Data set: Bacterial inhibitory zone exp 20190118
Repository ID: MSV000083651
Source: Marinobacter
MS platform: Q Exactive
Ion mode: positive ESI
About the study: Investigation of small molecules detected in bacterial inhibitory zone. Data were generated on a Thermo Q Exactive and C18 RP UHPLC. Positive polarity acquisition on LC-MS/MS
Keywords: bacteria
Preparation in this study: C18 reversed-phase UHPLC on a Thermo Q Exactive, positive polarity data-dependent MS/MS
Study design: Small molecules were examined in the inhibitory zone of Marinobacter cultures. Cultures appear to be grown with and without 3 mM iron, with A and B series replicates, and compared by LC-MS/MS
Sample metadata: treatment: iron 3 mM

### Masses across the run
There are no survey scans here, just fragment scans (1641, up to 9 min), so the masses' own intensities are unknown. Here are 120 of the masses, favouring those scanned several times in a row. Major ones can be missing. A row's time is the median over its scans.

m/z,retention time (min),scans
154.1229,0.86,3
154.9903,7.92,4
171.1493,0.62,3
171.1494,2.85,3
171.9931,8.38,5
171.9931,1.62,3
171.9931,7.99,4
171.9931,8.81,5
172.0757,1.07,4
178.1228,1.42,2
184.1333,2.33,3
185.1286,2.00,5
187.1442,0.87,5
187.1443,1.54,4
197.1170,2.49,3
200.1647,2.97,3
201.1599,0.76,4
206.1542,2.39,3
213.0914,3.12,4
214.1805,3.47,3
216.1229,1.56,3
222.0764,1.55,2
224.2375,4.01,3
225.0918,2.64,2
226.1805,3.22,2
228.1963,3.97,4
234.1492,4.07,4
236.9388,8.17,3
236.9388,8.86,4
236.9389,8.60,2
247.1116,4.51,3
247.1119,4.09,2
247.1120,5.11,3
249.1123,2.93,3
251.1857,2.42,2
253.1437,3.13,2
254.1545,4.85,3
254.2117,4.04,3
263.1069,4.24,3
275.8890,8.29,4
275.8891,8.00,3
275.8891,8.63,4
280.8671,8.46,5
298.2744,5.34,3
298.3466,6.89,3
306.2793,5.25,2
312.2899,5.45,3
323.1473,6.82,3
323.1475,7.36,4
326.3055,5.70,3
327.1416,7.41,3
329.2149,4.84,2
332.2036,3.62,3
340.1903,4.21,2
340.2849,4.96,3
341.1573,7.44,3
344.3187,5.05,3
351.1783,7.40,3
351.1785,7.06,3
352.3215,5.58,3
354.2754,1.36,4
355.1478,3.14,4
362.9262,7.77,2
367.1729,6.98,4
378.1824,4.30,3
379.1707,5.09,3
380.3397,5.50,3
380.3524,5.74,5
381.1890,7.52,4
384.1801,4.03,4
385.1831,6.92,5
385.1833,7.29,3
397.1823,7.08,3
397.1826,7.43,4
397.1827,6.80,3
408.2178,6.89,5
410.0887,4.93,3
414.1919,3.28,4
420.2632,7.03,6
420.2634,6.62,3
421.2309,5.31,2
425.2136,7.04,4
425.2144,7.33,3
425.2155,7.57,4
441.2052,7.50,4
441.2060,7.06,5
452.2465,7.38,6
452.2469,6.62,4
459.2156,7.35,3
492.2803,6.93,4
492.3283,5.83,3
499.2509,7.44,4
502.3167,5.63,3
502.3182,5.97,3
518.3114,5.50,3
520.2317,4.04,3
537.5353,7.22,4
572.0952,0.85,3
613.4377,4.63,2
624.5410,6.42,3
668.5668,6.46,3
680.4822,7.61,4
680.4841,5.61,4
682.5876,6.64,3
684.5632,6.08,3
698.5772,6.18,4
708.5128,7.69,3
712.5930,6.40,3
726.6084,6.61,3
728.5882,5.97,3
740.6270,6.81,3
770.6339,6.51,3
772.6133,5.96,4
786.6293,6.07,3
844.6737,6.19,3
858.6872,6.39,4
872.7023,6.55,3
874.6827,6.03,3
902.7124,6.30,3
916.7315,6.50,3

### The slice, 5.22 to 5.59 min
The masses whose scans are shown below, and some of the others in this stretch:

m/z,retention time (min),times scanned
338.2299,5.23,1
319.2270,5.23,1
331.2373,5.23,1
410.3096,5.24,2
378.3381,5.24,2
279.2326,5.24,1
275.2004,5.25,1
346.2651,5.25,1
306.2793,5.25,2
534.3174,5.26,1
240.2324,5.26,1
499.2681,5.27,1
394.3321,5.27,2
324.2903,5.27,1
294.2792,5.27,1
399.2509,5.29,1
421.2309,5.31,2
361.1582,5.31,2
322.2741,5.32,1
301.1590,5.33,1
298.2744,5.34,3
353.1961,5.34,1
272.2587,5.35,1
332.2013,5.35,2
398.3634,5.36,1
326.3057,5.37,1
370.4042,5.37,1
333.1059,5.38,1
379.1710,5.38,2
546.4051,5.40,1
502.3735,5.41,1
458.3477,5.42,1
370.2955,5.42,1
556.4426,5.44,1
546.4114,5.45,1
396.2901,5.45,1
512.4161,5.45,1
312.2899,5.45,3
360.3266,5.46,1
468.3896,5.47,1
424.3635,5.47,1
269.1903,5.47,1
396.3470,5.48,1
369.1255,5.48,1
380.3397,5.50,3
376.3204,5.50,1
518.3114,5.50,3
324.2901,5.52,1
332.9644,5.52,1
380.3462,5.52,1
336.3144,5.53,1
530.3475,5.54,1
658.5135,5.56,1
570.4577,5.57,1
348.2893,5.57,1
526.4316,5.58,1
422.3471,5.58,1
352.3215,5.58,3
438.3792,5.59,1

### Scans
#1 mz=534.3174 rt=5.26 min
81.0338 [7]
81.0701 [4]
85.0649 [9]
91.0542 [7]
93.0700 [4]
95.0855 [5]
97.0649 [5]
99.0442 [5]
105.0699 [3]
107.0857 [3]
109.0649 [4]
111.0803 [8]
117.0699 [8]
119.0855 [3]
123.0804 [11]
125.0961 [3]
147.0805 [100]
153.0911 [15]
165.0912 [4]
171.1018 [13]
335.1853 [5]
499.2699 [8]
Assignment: By mass alone: 171.1018 C9H15O3+, 117.0699 C9H9+, 111.0803 C7H11O+, 97.0649 C6H9O+, 91.0542 C7H7+, 85.0649 C5H9O+, 81.0338 C5H5O+. Candidate ion formulas, none certain: C28H44N3O7+, score 0.38.

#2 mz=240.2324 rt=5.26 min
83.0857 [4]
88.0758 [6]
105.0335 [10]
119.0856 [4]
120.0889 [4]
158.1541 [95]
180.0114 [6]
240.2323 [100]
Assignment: Likely formula C15H29NO ([M+H]+, ion C15H30NO+). (p = 0.98).
Fragment ions: 83.0857 = C6H11+; 88.0758 = C4H10NO+; 119.0856 = C9H11+; 158.1541 = C9H20NO+; 240.2323 = C15H30NO+ (precursor)
Candidates for C15H29NO [M+H]+, with the chance of each: N-cyclohexylnonanamide, CCCCCCCCC(=O)NC1CCCCC1 (in silico): 0.15; none of these: 0.85

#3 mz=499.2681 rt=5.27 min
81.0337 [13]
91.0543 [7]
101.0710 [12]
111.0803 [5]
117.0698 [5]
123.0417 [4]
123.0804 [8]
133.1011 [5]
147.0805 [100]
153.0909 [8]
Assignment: Composition C29H39O7+; not identified further. (p = 0.95).
Fragment ions: 81.0337 = C5H5O+; 91.0543 = C7H7+; 111.0803 = C7H11O+; 117.0698 = C9H9+; 133.1011 = C10H13+; 147.0805 = C10H11O+; 153.0909 = C9H13O2+

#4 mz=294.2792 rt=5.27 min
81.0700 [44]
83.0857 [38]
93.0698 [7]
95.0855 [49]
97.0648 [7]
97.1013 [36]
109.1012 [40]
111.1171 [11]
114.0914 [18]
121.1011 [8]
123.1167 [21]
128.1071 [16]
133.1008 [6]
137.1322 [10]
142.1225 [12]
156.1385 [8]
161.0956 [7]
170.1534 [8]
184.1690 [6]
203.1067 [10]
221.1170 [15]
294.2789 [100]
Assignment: A weak lead: FA 18:2 amide of methylamine, C19H35NO, [M+H]+. (p = 0.68).
Fragment ions: 81.0700 = C6H9+; 83.0857 = C6H11+; 93.0698 = C7H9+; 95.0855 = C7H11+; 97.0648 = C6H9O+; 97.1013 = C7H13+; 109.1012 = C8H13+; 111.1171 = C8H15+; 114.0914 = C6H12NO+; 121.1011 = C9H13+; 123.1167 = C9H15+; 128.1071 = C7H14NO+; 133.1008 = C10H13+; 137.1322 = C10H17+; 142.1225 = C8H16NO+; 156.1385 = C9H18NO+; 170.1534 = C10H20NO+; 184.1690 = C11H22NO+; 294.2789 = C19H36NO+ (precursor)

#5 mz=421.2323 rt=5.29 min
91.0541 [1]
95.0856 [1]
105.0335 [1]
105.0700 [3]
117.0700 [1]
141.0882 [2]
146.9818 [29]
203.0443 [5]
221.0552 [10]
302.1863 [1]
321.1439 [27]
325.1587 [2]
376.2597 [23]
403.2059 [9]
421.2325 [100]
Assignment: [M+Na]+ of C18H39O7P; a weak lead is Tri(butoxyethyl)phosphate, CCCCOCCOP(=O)(OCCOCCCC)OCCOCCCC or something close to it. (p = 0.67). Likely class: Organic phosphoric acids and derivatives.
Fragment ions: 105.0335 = C7H5O+; 105.0700 = C8H9+; 117.0700 = C9H9+; 141.0882 = C6H14NaO2+; 146.9818 = C2H5NaO4P+; 203.0443 = C6H13NaO4P+; 221.0552 = C6H15NaO5P+; 321.1439 = C12H27NaO6P+; 421.2325 = C18H39NaO7P+ (precursor)

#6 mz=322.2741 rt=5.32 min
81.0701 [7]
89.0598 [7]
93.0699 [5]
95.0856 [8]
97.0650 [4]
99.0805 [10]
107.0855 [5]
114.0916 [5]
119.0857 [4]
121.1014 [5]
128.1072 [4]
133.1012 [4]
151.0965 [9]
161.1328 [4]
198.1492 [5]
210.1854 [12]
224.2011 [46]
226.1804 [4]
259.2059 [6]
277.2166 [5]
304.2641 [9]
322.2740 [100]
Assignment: Composition C20H36NO2+; not identified further. (p = 1.00).
Fragment ions: 81.0701 = C6H9+; 93.0699 = C7H9+; 95.0856 = C7H11+; 97.0650 = C6H9O+; 99.0805 = C6H11O+; 107.0855 = C8H11+; 114.0916 = C6H12NO+; 119.0857 = C9H11+; 121.1014 = C9H13+; 128.1072 = C7H14NO+; 133.1012 = C10H13+; 161.1328 = C12H17+; 198.1492 = C11H20NO2+; 210.1854 = C13H24NO+; 224.2011 = C14H26NO+; 226.1804 = C13H24NO2+; 259.2059 = C18H27O+; 277.2166 = C18H29O2+; 304.2641 = C20H34NO+; 322.2740 = C20H36NO2+ (precursor)

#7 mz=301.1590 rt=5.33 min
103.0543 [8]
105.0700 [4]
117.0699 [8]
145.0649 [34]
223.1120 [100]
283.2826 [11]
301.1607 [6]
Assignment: Tentative composition C22H21O+. (p = 0.84).
Fragment ions: 103.0543 = C8H7+; 117.0699 = C9H9+; 145.0649 = C10H9O+; 223.1120 = C16H15O+; 301.1607 = C22H21O+ (precursor)

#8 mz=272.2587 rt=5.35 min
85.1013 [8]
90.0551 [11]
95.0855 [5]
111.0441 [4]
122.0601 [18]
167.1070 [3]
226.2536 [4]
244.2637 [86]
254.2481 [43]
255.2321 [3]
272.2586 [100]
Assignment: Likely formula C16H33NO2 ([M+H]+, ion C16H34NO2+). (p = 0.81).
Fragment ions: 85.1013 = C6H13+; 90.0551 = C3H8NO2+; 95.0855 = C7H11+; 226.2536 = C15H32N+; 244.2637 = C15H34NO+; 254.2481 = C16H32NO+; 272.2586 = C16H34NO2+ (precursor)

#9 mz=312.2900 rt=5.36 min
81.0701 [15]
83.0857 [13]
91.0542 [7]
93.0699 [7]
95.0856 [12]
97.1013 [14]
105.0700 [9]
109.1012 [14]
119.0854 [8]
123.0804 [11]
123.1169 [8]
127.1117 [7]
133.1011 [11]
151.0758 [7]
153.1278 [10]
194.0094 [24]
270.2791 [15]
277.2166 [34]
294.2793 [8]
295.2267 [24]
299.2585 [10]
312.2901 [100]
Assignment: Tentative composition C19H38NO2+. (p = 0.86).
Fragment ions: 81.0701 = C6H9+; 83.0857 = C6H11+; 91.0542 = C7H7+; 93.0699 = C7H9+; 95.0856 = C7H11+; 97.1013 = C7H13+; 105.0700 = C8H9+; 109.1012 = C8H13+; 119.0854 = C9H11+; 123.1169 = C9H15+; 127.1117 = C8H15O+; 133.1011 = C10H13+; 153.1278 = C10H17O+; 270.2791 = C17H36NO+; 294.2793 = C19H36NO+; 312.2901 = C19H38NO2+ (precursor)

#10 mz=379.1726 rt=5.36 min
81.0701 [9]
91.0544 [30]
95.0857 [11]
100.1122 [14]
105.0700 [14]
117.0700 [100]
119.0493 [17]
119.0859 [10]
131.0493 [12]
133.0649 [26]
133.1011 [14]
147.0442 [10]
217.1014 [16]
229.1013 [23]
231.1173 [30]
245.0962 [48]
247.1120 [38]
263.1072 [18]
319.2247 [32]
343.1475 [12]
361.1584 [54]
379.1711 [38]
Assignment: Tentative composition C18H28NaO7+. This ion alone may not settle the call.

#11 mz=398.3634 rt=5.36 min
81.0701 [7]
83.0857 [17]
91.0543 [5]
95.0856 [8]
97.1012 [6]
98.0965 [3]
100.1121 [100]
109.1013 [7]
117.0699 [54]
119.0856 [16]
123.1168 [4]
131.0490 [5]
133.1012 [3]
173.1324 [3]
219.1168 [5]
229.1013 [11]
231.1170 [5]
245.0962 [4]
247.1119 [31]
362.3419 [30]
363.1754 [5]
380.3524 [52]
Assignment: Likely formula C24H47NO3 ([M+H]+, ion C24H48NO3+). (p = 0.97). Likely class: Fatty Acyls.
Fragment ions: 81.0701 = C6H9+; 83.0857 = C6H11+; 91.0543 = C7H7+; 95.0856 = C7H11+; 97.1012 = C7H13+; 100.1121 = C6H14N+; 109.1013 = C8H13+; 117.0699 = C9H9+; 119.0856 = C9H11+; 123.1168 = C9H15+; 362.3419 = C24H44NO+; 380.3524 = C24H46NO2+

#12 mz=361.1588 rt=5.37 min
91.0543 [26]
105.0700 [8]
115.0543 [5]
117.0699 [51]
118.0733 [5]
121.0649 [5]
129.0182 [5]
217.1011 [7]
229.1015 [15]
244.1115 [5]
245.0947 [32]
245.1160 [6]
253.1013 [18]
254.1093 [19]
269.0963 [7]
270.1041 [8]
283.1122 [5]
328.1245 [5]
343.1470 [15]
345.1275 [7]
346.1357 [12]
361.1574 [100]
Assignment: Precursor loses H2O to 343.1470. Candidate ion formulas, none certain: C19H25N2O3S+, score 0.87. The first would be C19H24N2O3S as [M+H]+. Under C19H25N2O3S+: assigned product ions: 345.1275 C18H21N2O3S+, 343.1470 C19H23N2O2S+, 283.1122 C13H19N2O3S+, 269.0963 C12H17N2O3S+, 253.1013 C12H17N2O2S+, 245.0947 C10H17N2O3S+, 244.1115 C18H14N+, 121.0649 C8H9O+, 117.0699 C9H9+, 115.0543 C9H7+, 105.0700 C8H9+, 91.0543 C7H7+.

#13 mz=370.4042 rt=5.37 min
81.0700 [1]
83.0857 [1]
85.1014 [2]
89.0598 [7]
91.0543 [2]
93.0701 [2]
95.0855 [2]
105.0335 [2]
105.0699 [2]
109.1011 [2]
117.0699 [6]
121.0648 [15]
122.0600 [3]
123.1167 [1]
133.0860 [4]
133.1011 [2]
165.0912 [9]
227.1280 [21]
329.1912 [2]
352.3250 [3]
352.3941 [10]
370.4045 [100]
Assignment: Precursor loses H2O to 352.3941. By mass alone: 133.1011 C10H13+, 133.0860 C6H13O3+, 123.1167 C9H15+, 122.0600 C7H8NO+, 121.0648 C8H9O+, 117.0699 C9H9+, 109.1011 C8H13+, 105.0699 C8H9+, 95.0855 C7H11+, 93.0701 C7H9+, 91.0543 C7H7+, 89.0598 C4H9O2+, 85.1014 C6H13+, 83.0857 C6H11+, 81.0700 C6H9+. Commonly read as 133.0860 (polyethylene glycol unit), 89.0598 (polyethylene glycol unit), though other structures fit.

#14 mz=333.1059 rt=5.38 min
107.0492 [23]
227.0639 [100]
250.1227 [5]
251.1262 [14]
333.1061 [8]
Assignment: Likely formula C20H16N2OS ([M+H]+, ion C20H17N2OS+). (p = 0.96). Likely class: Benzothiazoles.
Fragment ions: 107.0492 = C7H7O+; 227.0639 = C13H11N2S+; 333.1061 = C20H17N2OS+ (precursor)
Candidates for C20H16N2OS [M+H]+, with the chance of each: 2-[[4-(1,3-benzothiazol-2-yl)anilino]methyl]phenol, Oc1ccccc1CNc1ccc(-c2nc3ccccc3s2)cc1: 0.09; Oc1ccccc1CNc1ccccc1-c1nc2ccccc2s1 (in silico): 0.06; none of these: 0.85

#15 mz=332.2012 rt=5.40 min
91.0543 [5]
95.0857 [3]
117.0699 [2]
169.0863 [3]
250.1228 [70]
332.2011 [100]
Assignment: Composition C23H26NO+; not identified further. A better scan would help confirm this. (p = 0.94).
Fragment ions: 91.0543 = C7H7+; 95.0857 = C7H11+; 250.1228 = C17H16NO+; 332.2011 = C23H26NO+ (precursor)

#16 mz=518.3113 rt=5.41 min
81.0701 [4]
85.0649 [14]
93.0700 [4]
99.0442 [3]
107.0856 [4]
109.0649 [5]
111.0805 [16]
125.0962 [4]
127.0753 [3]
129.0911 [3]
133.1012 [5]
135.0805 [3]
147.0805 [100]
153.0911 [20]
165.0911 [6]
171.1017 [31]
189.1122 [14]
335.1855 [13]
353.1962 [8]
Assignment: Likely formula C29H40O7 ([M+NH4]+, ion C29H44NO7+). (p = 0.95).
Fragment ions: 81.0701 = C6H9+; 85.0649 = C5H9O+; 109.0649 = C7H9O+; 111.0805 = C7H11O+; 125.0962 = C8H13O+; 133.1012 = C10H13+; 147.0805 = C10H11O+; 153.0911 = C9H13O2+; 165.0911 = C10H13O2+; 171.1017 = C9H15O3+; 189.1122 = C9H17O4+; 335.1855 = C19H27O5+; 353.1962 = C19H29O6+

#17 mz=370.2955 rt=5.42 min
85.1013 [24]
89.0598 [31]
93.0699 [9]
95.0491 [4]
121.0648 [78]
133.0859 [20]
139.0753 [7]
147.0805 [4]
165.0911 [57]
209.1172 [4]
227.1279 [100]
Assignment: Likely formula C21H36O4 ([M+NH4]+, ion C21H40NO4+). (p = 0.99). Likely class: Phenol ethers.
Fragment ions: 85.1013 = C6H13+; 93.0699 = C7H9+; 121.0648 = C8H9O+; 139.0753 = C8H11O2+; 147.0805 = C10H11O+; 165.0911 = C10H13O2+; 227.1279 = C12H19O4+
Candidates for C21H36O4 [M+NH4]+, with the chance of each: CCCCCCC(C)(C)c1ccc(OCCOCCOCCO)cc1: 0.29; none of these: 0.71

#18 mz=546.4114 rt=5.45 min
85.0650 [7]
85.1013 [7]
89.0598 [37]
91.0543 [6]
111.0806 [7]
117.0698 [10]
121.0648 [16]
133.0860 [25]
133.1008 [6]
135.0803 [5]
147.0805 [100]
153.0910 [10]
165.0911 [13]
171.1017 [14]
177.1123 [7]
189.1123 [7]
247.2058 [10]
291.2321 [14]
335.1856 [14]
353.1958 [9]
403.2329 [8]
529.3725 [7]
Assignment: By mass alone: 171.1017 C9H15O3+, 133.1008 C10H13+, 133.0860 C6H13O3+, 121.0648 C8H9O+, 117.0698 C9H9+, 111.0806 C7H11O+, 91.0543 C7H7+, 89.0598 C4H9O2+, 85.1013 C6H13+, 85.0650 C5H9O+. Commonly read as 133.0860 (polyethylene glycol unit), 89.0598 (polyethylene glycol unit), though other structures fit.

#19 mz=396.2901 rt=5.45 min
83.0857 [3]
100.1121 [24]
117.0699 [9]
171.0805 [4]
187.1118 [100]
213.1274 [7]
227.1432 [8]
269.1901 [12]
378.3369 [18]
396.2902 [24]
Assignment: Likely formula C26H37NO2 ([M+H]+, ion C26H38NO2+). (p = 0.95). Likely class: Prenol lipids.
Fragment ions: 100.1121 = C6H14N+; 117.0699 = C9H9+; 171.0805 = C12H11O+; 187.1118 = C13H15O+; 213.1274 = C15H17O+; 227.1432 = C16H19O+; 269.1901 = C19H25O+; 396.2902 = C26H38NO2+ (precursor)
Candidates for C26H37NO2 [M+H]+, with the chance of each: CC(C)c1ccc2c(c1)C(=O)CC1C(C)(C(=O)NC3CCCCC3)CCCC21C (in silico): 0.09; CC(C)c1ccc2c(c1)C(=O)CC1C(C)(C(=O)N3CCCCCC3)CCCC21C (in silico): 0.03; none of these: 0.88

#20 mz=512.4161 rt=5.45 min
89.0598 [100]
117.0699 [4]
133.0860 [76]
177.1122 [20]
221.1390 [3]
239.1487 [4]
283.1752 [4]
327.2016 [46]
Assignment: Likely formula C26H54O8 ([M+NH4]+, ion C26H58NO8+). (p = 0.96). Likely class: Organooxygen compounds.
Fragment ions: 89.0598 = C4H9O2+; 117.0699 = C9H9+; 133.0860 = C6H13O3+; 177.1122 = C8H17O4+; 327.2016 = C14H31O8+

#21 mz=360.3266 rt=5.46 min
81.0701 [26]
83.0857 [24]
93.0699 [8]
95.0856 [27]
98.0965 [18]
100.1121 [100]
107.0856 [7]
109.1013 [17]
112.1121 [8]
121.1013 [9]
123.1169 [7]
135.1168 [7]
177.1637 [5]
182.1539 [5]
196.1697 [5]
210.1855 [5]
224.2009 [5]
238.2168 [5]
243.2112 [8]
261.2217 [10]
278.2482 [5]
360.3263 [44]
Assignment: Likely formula C24H41NO ([M+H]+, ion C24H42NO+). (p = 0.88).
Fragment ions: 81.0701 = C6H9+; 83.0857 = C6H11+; 93.0699 = C7H9+; 95.0856 = C7H11+; 98.0965 = C6H12N+; 100.1121 = C6H14N+; 107.0856 = C8H11+; 109.1013 = C8H13+; 112.1121 = C7H14N+; 121.1013 = C9H13+; 123.1169 = C9H15+; 135.1168 = C10H15+; 177.1637 = C13H21+; 182.1539 = C11H20NO+; 196.1697 = C12H22NO+; 210.1855 = C13H24NO+; 224.2009 = C14H26NO+; 238.2168 = C15H28NO+; 243.2112 = C18H27+; 261.2217 = C18H29O+; 278.2482 = C18H32NO+; 360.3263 = C24H42NO+ (precursor)

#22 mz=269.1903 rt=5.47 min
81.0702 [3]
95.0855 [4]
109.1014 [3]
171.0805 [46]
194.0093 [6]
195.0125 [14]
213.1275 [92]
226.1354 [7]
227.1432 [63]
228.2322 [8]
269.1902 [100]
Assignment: Composition C19H25O+; not identified further. Possibly formed in the source. (p = 0.99).
Fragment ions: 95.0855 = C7H11+; 171.0805 = C12H11O+; 213.1275 = C15H17O+; 227.1432 = C16H19O+; 269.1902 = C19H25O+ (precursor)

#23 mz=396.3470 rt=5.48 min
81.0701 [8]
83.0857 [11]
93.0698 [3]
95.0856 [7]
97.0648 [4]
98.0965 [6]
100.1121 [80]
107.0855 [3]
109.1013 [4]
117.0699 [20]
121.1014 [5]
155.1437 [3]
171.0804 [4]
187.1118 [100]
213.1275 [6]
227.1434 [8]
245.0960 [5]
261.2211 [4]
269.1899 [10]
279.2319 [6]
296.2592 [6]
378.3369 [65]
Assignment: Likely formula C24H45NO3 ([M+H]+, ion C24H46NO3+). (p = 0.85).
Fragment ions: 81.0701 = C6H9+; 83.0857 = C6H11+; 95.0856 = C7H11+; 98.0965 = C6H12N+; 100.1121 = C6H14N+; 109.1013 = C8H13+; 117.0699 = C9H9+; 121.1014 = C9H13+; 187.1118 = C13H15O+; 279.2319 = C18H31O2+; 296.2592 = C18H34NO2+; 378.3369 = C24H44NO2+

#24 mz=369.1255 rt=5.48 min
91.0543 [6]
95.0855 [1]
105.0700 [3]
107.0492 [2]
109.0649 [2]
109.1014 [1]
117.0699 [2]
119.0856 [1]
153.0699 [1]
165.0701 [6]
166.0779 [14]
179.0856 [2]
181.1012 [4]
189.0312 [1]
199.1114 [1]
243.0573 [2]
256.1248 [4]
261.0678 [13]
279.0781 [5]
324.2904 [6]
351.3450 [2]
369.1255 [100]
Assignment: Likely formula C21H21O4P ([M+H]+, ion C21H22O4P+). (p = 1.00).
Fragment ions: 91.0543 = C7H7+; 95.0855 = C7H11+; 105.0700 = C8H9+; 107.0492 = C7H7O+; 109.0649 = C7H9O+; 109.1014 = C8H13+; 117.0699 = C9H9+; 119.0856 = C9H11+; 153.0699 = C12H9+; 165.0701 = C13H9+; 166.0779 = C13H10+•; 179.0856 = C14H11+; 181.1012 = C14H13+; 189.0312 = C7H10O4P+; 199.1114 = C14H15O+; 256.1248 = C20H16+•; 261.0678 = C14H14O3P+; 279.0781 = C14H16O4P+; 369.1255 = C21H22O4P+ (precursor)

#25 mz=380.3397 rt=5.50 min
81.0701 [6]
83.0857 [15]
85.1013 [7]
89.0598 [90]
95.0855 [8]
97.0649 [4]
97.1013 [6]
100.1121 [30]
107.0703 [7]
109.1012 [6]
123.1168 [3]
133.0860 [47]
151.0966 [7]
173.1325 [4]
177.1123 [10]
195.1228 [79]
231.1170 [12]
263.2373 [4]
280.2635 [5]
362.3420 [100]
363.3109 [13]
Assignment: By mass alone: 133.0860 C6H13O3+, 109.1012 C8H13+, 107.0703 C4H11O3+, 100.1121 C6H14N+, 97.1013 C7H13+, 95.0855 C7H11+, 89.0598 C4H9O2+, 85.1013 C6H13+, 83.0857 C6H11+, 81.0701 C6H9+. Commonly read as 133.0860 (polyethylene glycol unit), 89.0598 (polyethylene glycol unit), though other structures fit.

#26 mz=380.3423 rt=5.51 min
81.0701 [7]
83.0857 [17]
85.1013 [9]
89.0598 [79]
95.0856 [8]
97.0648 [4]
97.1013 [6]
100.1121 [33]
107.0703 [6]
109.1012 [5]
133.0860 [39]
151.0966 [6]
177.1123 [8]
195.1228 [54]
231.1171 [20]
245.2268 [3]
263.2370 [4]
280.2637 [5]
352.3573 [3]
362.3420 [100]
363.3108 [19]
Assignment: By mass alone: 133.0860 C6H13O3+, 109.1012 C8H13+, 107.0703 C4H11O3+, 100.1121 C6H14N+, 97.1013 C7H13+, 95.0856 C7H11+, 89.0598 C4H9O2+, 85.1013 C6H13+, 83.0857 C6H11+, 81.0701 C6H9+. Commonly read as 133.0860 (polyethylene glycol unit), 89.0598 (polyethylene glycol unit), though other structures fit.

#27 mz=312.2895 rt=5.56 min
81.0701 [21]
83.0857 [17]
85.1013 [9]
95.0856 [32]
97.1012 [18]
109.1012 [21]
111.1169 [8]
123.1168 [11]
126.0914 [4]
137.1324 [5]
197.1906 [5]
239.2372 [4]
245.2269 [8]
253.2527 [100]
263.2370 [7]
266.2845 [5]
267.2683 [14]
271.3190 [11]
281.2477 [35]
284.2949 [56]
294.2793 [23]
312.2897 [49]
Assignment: Likely formula C19H37NO2 ([M+H]+, ion C19H38NO2+). (p = 0.93).
Fragment ions: 81.0701 = C6H9+; 83.0857 = C6H11+; 85.1013 = C6H13+; 95.0856 = C7H11+; 97.1012 = C7H13+; 109.1012 = C8H13+; 111.1169 = C8H15+; 123.1168 = C9H15+; 126.0914 = C7H12NO+; 137.1324 = C10H17+; 197.1906 = C13H25O+; 239.2372 = C16H31O+; 245.2269 = C18H29+; 253.2527 = C17H33O+; 263.2370 = C18H31O+; 266.2845 = C18H36N+; 267.2683 = C18H35O+; 281.2477 = C18H33O2+; 284.2949 = C18H38NO+; 294.2793 = C19H36NO+; 312.2897 = C19H38NO2+ (precursor)

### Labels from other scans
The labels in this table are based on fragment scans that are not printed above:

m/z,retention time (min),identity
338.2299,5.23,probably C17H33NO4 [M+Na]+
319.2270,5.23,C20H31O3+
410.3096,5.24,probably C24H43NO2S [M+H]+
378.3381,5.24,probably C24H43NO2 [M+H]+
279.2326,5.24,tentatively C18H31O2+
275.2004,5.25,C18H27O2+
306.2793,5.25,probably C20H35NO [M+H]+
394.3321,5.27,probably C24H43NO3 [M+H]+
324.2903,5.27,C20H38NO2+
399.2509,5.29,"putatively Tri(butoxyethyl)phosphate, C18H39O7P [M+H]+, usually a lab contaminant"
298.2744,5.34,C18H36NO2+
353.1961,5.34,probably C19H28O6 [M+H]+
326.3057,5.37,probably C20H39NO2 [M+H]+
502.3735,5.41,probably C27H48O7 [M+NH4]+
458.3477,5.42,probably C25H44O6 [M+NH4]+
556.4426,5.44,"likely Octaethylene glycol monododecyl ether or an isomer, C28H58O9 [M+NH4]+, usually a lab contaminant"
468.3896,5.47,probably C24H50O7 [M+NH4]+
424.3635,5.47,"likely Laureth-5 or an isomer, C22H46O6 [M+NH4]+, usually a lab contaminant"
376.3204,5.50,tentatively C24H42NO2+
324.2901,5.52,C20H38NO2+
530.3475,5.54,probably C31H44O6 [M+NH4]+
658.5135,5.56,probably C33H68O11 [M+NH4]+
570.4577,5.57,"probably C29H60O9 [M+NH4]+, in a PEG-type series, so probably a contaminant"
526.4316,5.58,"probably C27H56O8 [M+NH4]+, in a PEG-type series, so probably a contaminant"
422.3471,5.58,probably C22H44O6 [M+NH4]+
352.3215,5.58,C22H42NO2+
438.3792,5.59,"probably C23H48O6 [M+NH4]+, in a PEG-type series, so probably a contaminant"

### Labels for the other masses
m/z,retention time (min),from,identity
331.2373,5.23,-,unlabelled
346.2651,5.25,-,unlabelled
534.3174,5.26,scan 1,unlabelled
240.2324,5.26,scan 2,probably C15H29NO [M+H]+
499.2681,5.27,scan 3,C29H39O7+
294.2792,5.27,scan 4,"tentatively FA 18:2 amide of methylamine, C19H35NO [M+H]+"
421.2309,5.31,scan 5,"tentatively Tri(butoxyethyl)phosphate or an isomer, C18H39O7P [M+Na]+, usually a lab contaminant"
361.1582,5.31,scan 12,unlabelled
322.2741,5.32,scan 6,C20H36NO2+
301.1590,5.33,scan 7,tentatively C22H21O+
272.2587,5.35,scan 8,probably C16H33NO2 [M+H]+
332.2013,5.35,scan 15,probably C23H26NO+
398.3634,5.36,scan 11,probably C24H47NO3 [M+H]+
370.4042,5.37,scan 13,unlabelled
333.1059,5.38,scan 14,probably C20H16N2OS [M+H]+
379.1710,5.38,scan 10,tentatively C18H28NaO7+
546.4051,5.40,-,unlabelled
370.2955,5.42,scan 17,probably C21H36O4 [M+NH4]+
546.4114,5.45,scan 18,unlabelled
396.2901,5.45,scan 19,probably C26H37NO2 [M+H]+
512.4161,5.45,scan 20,probably C26H54O8 [M+NH4]+
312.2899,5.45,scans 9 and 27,probably C19H37NO2 [M+H]+
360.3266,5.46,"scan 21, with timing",probably [M+H-2H2O]+ of the molecule that gives 396.3470 (C24H45NO3)
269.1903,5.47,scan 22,C19H25O+
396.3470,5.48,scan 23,probably C24H45NO3 [M+H]+
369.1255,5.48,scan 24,probably C21H21O4P [M+H]+
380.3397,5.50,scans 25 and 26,unlabelled
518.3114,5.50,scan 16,probably C29H40O7 [M+NH4]+
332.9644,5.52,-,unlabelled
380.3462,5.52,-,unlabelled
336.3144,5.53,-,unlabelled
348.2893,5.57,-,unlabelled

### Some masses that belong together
- At 5.48 min, 2 masses probably come from one molecule, C24H45NO3: 396.3470 [M+H]+ and 360.3266 [M+H-2H2O]+.